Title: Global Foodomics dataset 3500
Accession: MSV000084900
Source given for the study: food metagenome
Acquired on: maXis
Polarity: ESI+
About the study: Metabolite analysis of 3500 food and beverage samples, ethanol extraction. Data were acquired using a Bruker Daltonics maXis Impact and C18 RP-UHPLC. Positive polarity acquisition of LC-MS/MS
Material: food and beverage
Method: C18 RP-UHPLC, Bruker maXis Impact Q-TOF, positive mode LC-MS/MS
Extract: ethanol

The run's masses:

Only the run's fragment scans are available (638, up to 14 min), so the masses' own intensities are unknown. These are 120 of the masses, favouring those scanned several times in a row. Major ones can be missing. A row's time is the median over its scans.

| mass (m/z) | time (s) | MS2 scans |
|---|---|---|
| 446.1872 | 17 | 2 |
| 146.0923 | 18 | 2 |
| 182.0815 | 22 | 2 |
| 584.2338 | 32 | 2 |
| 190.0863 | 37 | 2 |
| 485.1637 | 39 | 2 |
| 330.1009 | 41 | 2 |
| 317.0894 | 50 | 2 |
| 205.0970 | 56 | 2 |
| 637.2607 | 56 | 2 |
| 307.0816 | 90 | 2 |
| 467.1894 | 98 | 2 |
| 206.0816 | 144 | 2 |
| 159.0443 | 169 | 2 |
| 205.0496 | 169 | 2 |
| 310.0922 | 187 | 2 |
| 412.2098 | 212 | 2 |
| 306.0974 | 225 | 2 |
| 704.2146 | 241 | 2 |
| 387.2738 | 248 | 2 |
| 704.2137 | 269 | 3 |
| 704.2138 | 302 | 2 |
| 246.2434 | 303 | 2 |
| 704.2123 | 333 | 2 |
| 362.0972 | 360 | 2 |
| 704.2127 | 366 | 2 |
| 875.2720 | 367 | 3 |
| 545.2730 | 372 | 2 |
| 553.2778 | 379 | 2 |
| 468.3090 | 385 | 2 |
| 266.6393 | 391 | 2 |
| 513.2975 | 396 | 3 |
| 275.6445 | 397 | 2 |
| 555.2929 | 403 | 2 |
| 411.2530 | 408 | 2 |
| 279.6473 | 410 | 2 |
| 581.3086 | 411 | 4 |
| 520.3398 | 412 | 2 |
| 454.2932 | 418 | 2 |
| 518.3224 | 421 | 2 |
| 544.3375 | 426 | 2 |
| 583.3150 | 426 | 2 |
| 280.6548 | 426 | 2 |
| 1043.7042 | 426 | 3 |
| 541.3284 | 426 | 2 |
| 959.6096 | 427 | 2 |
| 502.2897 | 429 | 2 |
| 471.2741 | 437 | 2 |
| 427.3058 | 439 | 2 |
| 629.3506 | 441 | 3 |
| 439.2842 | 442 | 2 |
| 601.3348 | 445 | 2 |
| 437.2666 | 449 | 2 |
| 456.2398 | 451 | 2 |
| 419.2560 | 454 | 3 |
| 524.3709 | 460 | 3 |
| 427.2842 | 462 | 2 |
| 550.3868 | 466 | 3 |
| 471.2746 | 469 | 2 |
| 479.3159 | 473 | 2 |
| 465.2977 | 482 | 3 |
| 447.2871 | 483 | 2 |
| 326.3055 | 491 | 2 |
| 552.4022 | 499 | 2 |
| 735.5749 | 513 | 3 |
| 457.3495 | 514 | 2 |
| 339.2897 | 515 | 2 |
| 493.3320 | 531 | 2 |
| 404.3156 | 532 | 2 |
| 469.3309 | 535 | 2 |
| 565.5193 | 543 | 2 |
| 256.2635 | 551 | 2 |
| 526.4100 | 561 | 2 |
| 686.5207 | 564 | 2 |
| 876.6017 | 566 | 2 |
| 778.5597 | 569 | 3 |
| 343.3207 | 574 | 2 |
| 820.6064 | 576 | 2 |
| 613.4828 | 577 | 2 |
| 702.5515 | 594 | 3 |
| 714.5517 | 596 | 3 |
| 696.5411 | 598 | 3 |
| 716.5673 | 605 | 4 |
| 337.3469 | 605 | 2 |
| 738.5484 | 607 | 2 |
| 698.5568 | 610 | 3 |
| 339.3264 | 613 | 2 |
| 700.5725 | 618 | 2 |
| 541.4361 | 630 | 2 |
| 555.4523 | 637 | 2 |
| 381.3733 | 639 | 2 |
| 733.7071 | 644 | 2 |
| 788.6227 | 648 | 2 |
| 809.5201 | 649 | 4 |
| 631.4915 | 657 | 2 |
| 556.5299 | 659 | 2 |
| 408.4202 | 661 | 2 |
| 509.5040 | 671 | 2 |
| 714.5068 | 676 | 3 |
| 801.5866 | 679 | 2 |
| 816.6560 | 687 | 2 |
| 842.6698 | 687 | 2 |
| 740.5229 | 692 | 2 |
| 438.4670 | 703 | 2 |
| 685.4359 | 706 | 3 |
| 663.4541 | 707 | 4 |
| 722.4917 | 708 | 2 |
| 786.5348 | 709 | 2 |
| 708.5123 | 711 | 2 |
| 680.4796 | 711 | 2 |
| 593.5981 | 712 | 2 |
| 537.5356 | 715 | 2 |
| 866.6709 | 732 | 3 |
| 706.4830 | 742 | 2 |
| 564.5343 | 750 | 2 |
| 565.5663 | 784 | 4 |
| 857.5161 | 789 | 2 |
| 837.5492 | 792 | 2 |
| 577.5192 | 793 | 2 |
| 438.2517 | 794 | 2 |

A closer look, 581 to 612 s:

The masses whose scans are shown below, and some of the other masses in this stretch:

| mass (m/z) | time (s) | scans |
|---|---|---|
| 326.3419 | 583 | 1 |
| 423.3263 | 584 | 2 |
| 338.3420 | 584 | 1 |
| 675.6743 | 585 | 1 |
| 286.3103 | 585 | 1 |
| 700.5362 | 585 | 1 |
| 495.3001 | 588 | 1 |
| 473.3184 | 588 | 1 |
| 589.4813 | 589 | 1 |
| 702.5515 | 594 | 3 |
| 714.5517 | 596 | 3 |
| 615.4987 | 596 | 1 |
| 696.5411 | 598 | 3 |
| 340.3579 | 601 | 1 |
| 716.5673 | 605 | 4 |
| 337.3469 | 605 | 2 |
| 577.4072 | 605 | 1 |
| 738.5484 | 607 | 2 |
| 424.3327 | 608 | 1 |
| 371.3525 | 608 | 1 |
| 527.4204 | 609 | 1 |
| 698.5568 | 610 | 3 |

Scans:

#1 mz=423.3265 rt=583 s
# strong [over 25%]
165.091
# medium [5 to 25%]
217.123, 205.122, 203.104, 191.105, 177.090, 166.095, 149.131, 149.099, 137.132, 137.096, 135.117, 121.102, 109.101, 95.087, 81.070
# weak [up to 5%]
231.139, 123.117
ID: Ion formula C29H43O2+; adduct and structure open. Confidence 1.00. Class: Prenol lipids.
Peak formulas, by exact mass:
- 81.070 C6H9+
- 109.101 C8H13+
- 121.102 C9H13+
- 123.117 C9H15+
- 135.117 C10H15+
- 137.096 C9H13O+
- 137.132 C10H17+
- 165.091 C10H13O2+
- 177.090 C11H13O2+
- 205.122 C13H17O2+
- 217.123 C14H17O2+
- 231.139 C15H19O2+

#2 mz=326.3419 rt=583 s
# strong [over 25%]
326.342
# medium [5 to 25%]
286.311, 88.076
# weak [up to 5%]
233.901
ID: Ion formula C21H44NO+; adduct and structure open. Confidence 0.98.
Peak formulas, by exact mass:
- 88.076 C4H10NO+
- 286.311 C18H40NO+
- 326.342 precursor

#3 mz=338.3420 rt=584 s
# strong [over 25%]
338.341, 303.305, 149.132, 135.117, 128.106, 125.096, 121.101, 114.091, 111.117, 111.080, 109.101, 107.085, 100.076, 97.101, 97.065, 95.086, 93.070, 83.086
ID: Ion formula C22H44NO+; adduct and structure open. Confidence 1.00. Class: Fatty Acyls.
Peak formulas, by exact mass:
- 83.086 C6H11+
- 93.070 C7H9+
- 95.086 C7H11+
- 97.065 C6H9O+
- 97.101 C7H13+
- 100.076 C5H10NO+
- 107.085 C8H11+
- 109.101 C8H13+
- 111.080 C7H11O+
- 111.117 C8H15+
- 114.091 C6H12NO+
- 121.101 C9H13+
- 125.096 C8H13O+
- 128.106 C7H14NO+
- 135.117 C10H15+
- 149.132 C11H17+
- 303.305 C22H39+
- 338.341 precursor

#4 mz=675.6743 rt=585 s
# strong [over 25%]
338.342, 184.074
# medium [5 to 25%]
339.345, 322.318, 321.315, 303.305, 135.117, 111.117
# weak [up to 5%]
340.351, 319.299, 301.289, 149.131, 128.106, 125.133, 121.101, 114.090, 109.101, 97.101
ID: Best ion formula, uncertain: C44H87N2O2+. Confidence 0.85.
Peak formulas, by exact mass:
- 97.101 C7H13+
- 111.117 C8H15+
- 135.117 C10H15+
- 303.305 C22H39+
- 321.315 C22H41O+
- 338.342 C22H44NO+

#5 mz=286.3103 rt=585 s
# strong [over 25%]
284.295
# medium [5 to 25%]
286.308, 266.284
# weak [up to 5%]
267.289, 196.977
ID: Best ion formula, uncertain: C18H40NO+.

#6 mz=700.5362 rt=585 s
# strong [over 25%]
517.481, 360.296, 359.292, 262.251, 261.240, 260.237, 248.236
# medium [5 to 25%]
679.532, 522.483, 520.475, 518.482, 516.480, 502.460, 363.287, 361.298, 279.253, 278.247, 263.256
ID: Ion formula C39H74NO9+; adduct and structure open. This scan alone may not settle the call.

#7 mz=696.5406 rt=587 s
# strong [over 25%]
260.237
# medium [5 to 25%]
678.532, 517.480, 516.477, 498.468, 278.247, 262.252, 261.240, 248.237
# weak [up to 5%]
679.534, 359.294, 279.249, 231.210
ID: Likely formula C40H73NO8 ([M+H]+, ion C40H74NO8+). Confidence 0.99. Class: Sphingolipids.
Peak formulas, by exact mass:
- 248.237 C17H30N+
- 260.237 C18H30N+
- 262.252 C18H32N+
- 278.247 C18H32NO+
- 359.294 C24H39O2+
- 498.468 C34H60NO+
- 516.477 C34H62NO2+
- 678.532 C40H72NO7+

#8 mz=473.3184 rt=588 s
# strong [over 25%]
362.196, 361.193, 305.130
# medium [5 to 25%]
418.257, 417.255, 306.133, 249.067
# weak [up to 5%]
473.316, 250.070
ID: Likely formula C29H45O3P ([M+H]+, ion C29H46O3P+). Confidence 0.94. Class: Benzene and substituted derivatives.
Ranked candidates for C29H45O3P [M+H]+:
- 0.25 CC(C)(C)c1ccc(OP(C)(=O)Oc2ccc(C(C)(C)C)cc2C(C)(C)C)c(C(C)(C)C)c1
- 0.14 bis(2,4-ditert-butylphenyl) methyl phosphite, COP(Oc1ccc(C(C)(C)C)cc1C(C)(C)C)Oc1ccc(C(C)(C)C)cc1C(C)(C)C
- 0.11 Cc1cc(C(C)(C)C)c(OP(O)Oc2ccc(C(C)(C)C)cc2C(C)(C)C)c(C(C)(C)C)c1
- 0.50 not listed
Peak formulas, by exact mass:
- 249.067 C13H14O3P+
- 305.130 C17H22O3P+
- 361.193 C21H30O3P+
- 417.255 C25H38O3P+
- 473.316 precursor

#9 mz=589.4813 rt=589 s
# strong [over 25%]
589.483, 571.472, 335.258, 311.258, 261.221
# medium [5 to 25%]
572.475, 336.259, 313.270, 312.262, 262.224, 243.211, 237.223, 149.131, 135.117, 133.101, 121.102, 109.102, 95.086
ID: Likely formula C37H64O5 ([M+H]+, ion C37H65O5+). Confidence 1.00. Class: Glycerolipids.
Peak formulas, by exact mass:
- 95.086 C7H11+
- 109.102 C8H13+
- 121.102 C9H13+
- 133.101 C10H13+
- 135.117 C10H15+
- 149.131 C11H17+
- 243.211 C18H27+
- 261.221 C18H29O+
- 311.258 C19H35O3+
- 335.258 C21H35O3+
- 571.472 C37H63O4+
- 589.483 precursor

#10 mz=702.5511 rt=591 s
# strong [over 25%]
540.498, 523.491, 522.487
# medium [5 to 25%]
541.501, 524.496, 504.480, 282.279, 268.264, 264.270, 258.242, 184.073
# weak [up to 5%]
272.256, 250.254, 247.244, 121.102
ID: Tentatively the lipid HexCer 33:1;O3 (C39H75NO9, [M+H]+). Confidence 0.58.
Peak formulas, by exact mass:
- 258.242 C15H32NO2+
- 268.264 C17H34NO+
- 282.279 C18H36NO+
- 522.487 C33H64NO3+
- 540.498 C33H66NO4+

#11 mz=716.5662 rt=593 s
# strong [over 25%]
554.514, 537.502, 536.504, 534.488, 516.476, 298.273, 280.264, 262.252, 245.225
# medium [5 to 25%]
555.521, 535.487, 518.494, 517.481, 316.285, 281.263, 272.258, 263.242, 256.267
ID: Likely formula C40H77NO9 ([M+H]+, ion C40H78NO9+). Confidence 0.94.
Peak formulas, by exact mass:
- 245.225 C18H29+
- 262.252 C18H32N+
- 272.258 C16H34NO2+
- 280.264 C18H34NO+
- 298.273 C18H36NO2+
- 316.285 C18H38NO3+
- 518.494 C34H64NO2+
- 534.488 C34H64NO3+
- 535.487 C38H63O+
- 536.504 C34H66NO3+
- 537.502 C38H65O+
- 554.514 C34H68NO4+

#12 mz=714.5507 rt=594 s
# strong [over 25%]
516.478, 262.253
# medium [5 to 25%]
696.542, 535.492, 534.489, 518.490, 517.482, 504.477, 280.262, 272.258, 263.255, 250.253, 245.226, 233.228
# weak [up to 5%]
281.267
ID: Tentatively the lipid HexCer 34:2;O3 (C40H75NO9, [M+H]+). Confidence 0.53.
Peak formulas, by exact mass:
- 245.226 C18H29+
- 250.253 C17H32N+
- 262.253 C18H32N+
- 272.258 C16H34NO2+
- 280.262 C18H34NO+
- 504.477 C33H62NO2+
- 516.478 C34H62NO2+
- 534.489 C34H64NO3+
- 696.542 C40H74NO8+

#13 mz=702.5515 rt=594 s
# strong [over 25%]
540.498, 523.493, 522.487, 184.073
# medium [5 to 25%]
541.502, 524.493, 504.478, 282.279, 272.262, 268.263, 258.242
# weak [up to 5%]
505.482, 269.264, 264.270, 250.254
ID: Precursor loses C6H10O5 to 540.498, C6H12O6 to 522.487.

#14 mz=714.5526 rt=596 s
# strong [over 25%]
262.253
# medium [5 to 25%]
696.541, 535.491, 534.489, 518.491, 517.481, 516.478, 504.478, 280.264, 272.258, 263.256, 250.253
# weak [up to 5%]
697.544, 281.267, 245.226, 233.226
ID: Tentatively the lipid HexCer 34:2;O3 (C40H75NO9, [M+H]+). Confidence 0.53.
Peak formulas, by exact mass:
- 233.226 C17H29+
- 250.253 C17H32N+
- 262.253 C18H32N+
- 272.258 C16H34NO2+
- 280.264 C18H34NO+
- 504.478 C33H62NO2+
- 516.478 C34H62NO2+
- 518.491 C34H64NO2+
- 534.489 C34H64NO3+
- 696.541 C40H74NO8+

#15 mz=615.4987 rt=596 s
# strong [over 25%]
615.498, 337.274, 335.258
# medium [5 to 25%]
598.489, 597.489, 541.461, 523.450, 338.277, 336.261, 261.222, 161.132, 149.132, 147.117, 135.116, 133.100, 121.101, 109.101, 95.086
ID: Best ion formula, uncertain: C39H67O5+.
Peak formulas, by exact mass:
- 95.086 C7H11+
- 109.101 C8H13+
- 121.101 C9H13+
- 133.100 C10H13+
- 147.117 C11H15+
- 149.132 C11H17+
- 161.132 C12H17+
- 261.222 C18H29O+
- 335.258 C21H35O3+
- 337.274 C21H37O3+
- 523.450 C36H59O2+
- 541.461 C36H61O3+
- 597.489 C39H65O4+
- 615.498 precursor

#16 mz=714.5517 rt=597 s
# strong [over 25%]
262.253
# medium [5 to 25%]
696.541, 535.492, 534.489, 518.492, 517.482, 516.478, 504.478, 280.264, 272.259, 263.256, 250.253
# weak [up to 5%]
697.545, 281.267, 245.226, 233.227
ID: Tentatively the lipid HexCer 34:2;O3 (C40H75NO9, [M+H]+). Confidence 0.53.
Peak formulas, by exact mass:
- 250.253 C17H32N+
- 262.253 C18H32N+
- 272.259 C16H34NO2+
- 280.264 C18H34NO+
- 504.478 C33H62NO2+
- 516.478 C34H62NO2+
- 518.492 C34H64NO2+
- 534.489 C34H64NO3+
- 696.541 C40H74NO8+

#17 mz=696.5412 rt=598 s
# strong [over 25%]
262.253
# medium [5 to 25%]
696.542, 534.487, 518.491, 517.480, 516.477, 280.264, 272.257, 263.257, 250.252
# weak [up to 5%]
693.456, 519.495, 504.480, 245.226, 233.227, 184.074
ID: Likely formula C40H73NO8 ([M+H]+, ion C40H74NO8+). Confidence 0.99. Class: Sphingolipids.
Peak formulas, by exact mass:
- 233.227 C17H29+
- 250.252 C17H32N+
- 262.253 C18H32N+
- 272.257 C16H34NO2+
- 280.264 C18H34NO+
- 504.480 C33H62NO2+
- 516.477 C34H62NO2+
- 518.491 C34H64NO2+
- 534.487 C34H64NO3+
- 696.542 precursor

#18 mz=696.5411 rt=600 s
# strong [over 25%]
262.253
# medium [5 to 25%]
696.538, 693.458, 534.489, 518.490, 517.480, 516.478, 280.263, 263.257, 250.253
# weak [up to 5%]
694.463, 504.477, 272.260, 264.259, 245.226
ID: Likely formula C40H73NO8 ([M+H]+, ion C40H74NO8+). Confidence 0.99. Class: Sphingolipids.
Peak formulas, by exact mass:
- 245.226 C18H29+
- 250.253 C17H32N+
- 262.253 C18H32N+
- 280.263 C18H34NO+
- 504.477 C33H62NO2+
- 516.478 C34H62NO2+
- 534.489 C34H64NO3+
- 696.538 precursor

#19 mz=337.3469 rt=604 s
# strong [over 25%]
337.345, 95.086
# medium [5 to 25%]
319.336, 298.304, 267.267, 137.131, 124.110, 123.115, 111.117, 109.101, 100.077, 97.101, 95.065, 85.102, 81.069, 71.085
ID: Best ion formula, uncertain: C23H45O+. Confidence 0.74.
Peak formulas, by exact mass:
- 71.085 C5H11+
- 81.069 C6H9+
- 85.102 C6H13+
- 95.086 C7H11+
- 97.101 C7H13+
- 109.101 C8H13+
- 111.117 C8H15+
- 267.267 C18H35O+
- 319.336 C23H43+
- 337.345 precursor

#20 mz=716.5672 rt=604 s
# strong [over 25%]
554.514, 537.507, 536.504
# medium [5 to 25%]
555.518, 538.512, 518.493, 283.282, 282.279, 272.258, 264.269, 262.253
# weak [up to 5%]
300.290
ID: Likely formula C40H77NO9 ([M+H]+, ion C40H78NO9+). Confidence 0.99. Class: Sphingolipids.
Peak formulas, by exact mass:
- 262.253 C18H32N+
- 264.269 C18H34N+
- 272.258 C16H34NO2+
- 282.279 C18H36NO+
- 518.493 C34H64NO2+
- 536.504 C34H66NO3+
- 554.514 C34H68NO4+

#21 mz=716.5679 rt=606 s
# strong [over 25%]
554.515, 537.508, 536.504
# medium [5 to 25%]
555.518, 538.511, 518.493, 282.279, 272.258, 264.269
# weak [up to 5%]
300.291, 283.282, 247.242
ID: Likely formula C40H77NO9 ([M+H]+, ion C40H78NO9+). Confidence 0.99. Class: Sphingolipids.
Peak formulas, by exact mass:
- 264.269 C18H34N+
- 272.258 C16H34NO2+
- 282.279 C18H36NO+
- 518.493 C34H64NO2+
- 536.504 C34H66NO3+
- 554.515 C34H68NO4+

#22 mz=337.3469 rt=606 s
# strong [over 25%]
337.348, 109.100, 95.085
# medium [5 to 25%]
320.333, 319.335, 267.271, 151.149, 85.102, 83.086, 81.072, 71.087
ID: Fragments with one fitting formula: 109.100 C8H13+, 95.085 C7H11+, 83.086 C6H11+.

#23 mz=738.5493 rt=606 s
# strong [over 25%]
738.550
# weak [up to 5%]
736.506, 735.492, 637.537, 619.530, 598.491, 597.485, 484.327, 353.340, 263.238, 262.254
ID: This mass peaks at the same time as that of scan 11, and the two masses fit one molecule, C40H77NO9, as [M+H]+ there and [M+Na]+ here. Likely the lipid HexCer 34:1;O3 (C40H77NO9, [M+Na]+). This ion alone may not settle the call. Confidence 0.81.
Peak formulas, by exact mass:
- 353.340 C23H45O2+
- 484.327 C26H46NO7+
- 738.550 precursor

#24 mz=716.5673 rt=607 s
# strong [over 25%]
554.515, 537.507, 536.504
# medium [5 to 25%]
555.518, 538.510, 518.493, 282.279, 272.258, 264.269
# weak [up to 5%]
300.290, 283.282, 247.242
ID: Appears at about the same time as scan 23, and together they fit one molecule, C40H77NO9, as [M+Na]+ there and [M+H]+ here. The ion is then C40H78NO9+.
Peak formulas, by exact mass:
- 264.269 C18H34N+
- 272.258 C16H34NO2+
- 282.279 C18H36NO+
- 518.493 C34H64NO2+
- 536.504 C34H66NO3+
- 554.515 C34H68NO4+

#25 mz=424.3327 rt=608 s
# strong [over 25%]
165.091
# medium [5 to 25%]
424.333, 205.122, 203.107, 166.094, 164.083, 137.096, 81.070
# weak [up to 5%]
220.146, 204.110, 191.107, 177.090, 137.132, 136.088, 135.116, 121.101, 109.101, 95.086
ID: Formula only (level 4): ion C29H44O2+; adduct uncertain.
Peak formulas, by exact mass:
- 81.070 C6H9+
- 121.101 C9H13+
- 137.096 C9H13O+
- 164.083 C10H12O2+•
- 165.091 C10H13O2+
- 191.107 C12H15O2+
- 203.107 C13H15O2+
- 205.122 C13H17O2+
- 424.333 precursor

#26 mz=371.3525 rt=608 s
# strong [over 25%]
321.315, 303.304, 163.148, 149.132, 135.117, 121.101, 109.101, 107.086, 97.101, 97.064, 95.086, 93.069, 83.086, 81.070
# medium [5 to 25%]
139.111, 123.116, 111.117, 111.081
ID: Likely formula C23H46O3 ([M+H]+, ion C23H47O3+). Confidence 0.99. Class: Fatty Acyls.
Ranked candidates for C23H46O3 [M+H]+:
- 0.10 Methyl 22-hydroxydocosanoate, COC(=O)CCCCCCCCCCCCCCCCCCCCCO
- 0.06 methyl 12-hydroxydocosanoate, CCCCCCCCCCC(O)CCCCCCCCCCC(=O)OC
- 0.05 methyl 17-hydroxydocosanoate, CCCCCC(O)CCCCCCCCCCCCCCCC(=O)OC
- 0.04 methyl 11-hydroxydocosanoate, CCCCCCCCCCCC(O)CCCCCCCCCC(=O)OC
- 0.03 methyl 13-hydroxydocosanoate, CCCCCCCCCC(O)CCCCCCCCCCCC(=O)OC
- 0.72 not listed
Peak formulas, by exact mass:
- 81.070 C6H9+
- 83.086 C6H11+
- 93.069 C7H9+
- 95.086 C7H11+
- 97.064 C6H9O+
- 97.101 C7H13+
- 107.086 C8H11+
- 109.101 C8H13+
- 111.081 C7H11O+
- 111.117 C8H15+
- 121.101 C9H13+
- 123.116 C9H15+
- 135.117 C10H15+
- 139.111 C9H15O+
- 149.132 C11H17+
- 163.148 C12H19+
- 303.304 C22H39+
- 321.315 C22H41O+

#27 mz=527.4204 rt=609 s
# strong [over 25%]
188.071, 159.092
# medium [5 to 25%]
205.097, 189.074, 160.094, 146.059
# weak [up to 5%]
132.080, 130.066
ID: Level 2: C33H54N2O3 | [M+H]+ | C(CC)CCCCCCCCCCCCCCCCCCC(=O)NC(Cc1c[nH]c2ccccc12)C(=O)O Branching and double-bond position are not determined by this spectrum.
Peak formulas, by exact mass:
- 132.080 C9H10N+
- 146.059 C9H8NO+
- 159.092 C10H11N2+
- 188.071 C11H10NO2+
- 205.097 C11H13N2O2+

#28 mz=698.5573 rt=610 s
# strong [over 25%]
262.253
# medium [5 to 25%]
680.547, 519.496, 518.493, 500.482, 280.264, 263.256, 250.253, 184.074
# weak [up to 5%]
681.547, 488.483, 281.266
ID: Likely formula C40H75NO8 ([M+H]+, ion C40H76NO8+). Confidence 0.99. Class: Sphingolipids.
Peak formulas, by exact mass:
- 250.253 C17H32N+
- 262.253 C18H32N+
- 280.264 C18H34NO+
- 500.482 C34H62NO+
- 518.493 C34H64NO2+
- 680.547 C40H74NO7+

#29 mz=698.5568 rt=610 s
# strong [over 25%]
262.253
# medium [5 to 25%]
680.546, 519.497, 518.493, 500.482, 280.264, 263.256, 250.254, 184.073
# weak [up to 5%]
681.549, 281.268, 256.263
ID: Likely formula C40H75NO8 ([M+H]+, ion C40H76NO8+). Confidence 0.99. Class: Sphingolipids.
Peak formulas, by exact mass:
- 250.254 C17H32N+
- 262.253 C18H32N+
- 280.264 C18H34NO+
- 500.482 C34H62NO+
- 518.493 C34H64NO2+
- 680.546 C40H74NO7+

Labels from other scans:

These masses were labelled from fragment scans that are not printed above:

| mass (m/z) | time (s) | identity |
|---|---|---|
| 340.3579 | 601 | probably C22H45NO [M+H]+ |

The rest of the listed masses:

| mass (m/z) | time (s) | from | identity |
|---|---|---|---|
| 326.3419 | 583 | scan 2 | C21H44NO+ |
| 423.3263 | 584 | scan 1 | C29H43O2+ |
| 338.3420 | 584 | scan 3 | C22H44NO+ |
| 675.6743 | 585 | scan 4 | tentatively C44H87N2O2+ |
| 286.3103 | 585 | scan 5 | tentatively C18H40NO+ |
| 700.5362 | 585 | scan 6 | probably C39H74NO9+ |
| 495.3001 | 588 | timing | probably [M+Na]+ of the molecule that gives 473.3184 (C29H45O3P) |
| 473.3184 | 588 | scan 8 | probably C29H45O3P [M+H]+ |
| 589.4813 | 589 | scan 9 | probably C37H64O5 [M+H]+ |
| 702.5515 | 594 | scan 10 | tentatively HexCer 33:1;O3, C39H75NO9 [M+H]+ |
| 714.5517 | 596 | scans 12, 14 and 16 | tentatively HexCer 34:2;O3, C40H75NO9 [M+H]+ |
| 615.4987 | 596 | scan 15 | tentatively C39H67O5+ |
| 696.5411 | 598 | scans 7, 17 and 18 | probably C40H73NO8 [M+H]+ |
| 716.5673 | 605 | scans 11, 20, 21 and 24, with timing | probably [M+H]+ of the molecule that gives 738.5484 (likely HexCer 34:1;O3) |
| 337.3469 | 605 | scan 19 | tentatively C23H45O+ |
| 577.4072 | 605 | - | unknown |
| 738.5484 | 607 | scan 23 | likely HexCer 34:1;O3, C40H77NO9 [M+Na]+ |
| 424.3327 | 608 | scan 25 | C29H44O2+ |
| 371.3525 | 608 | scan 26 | probably C23H46O3 [M+H]+ |
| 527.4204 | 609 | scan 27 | putatively CCCCCCCCCCCCCCCCCCCCCC(=O)NC(Cc1c[nH]c2ccccc12)C(=O)O or an isomer, C33H54N2O3 [M+H]+ |
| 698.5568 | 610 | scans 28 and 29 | probably C40H75NO8 [M+H]+ |

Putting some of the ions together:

- At 588 s, 2 masses probably come from one molecule, C29H45O3P: 473.3184 [M+H]+ and 495.3001 [M+Na]+.
- At 607 s, 2 masses probably come from one molecule, likely HexCer 34:1;O3 (C40H77NO9): 738.5484 [M+Na]+ and 716.5673 [M+H]+.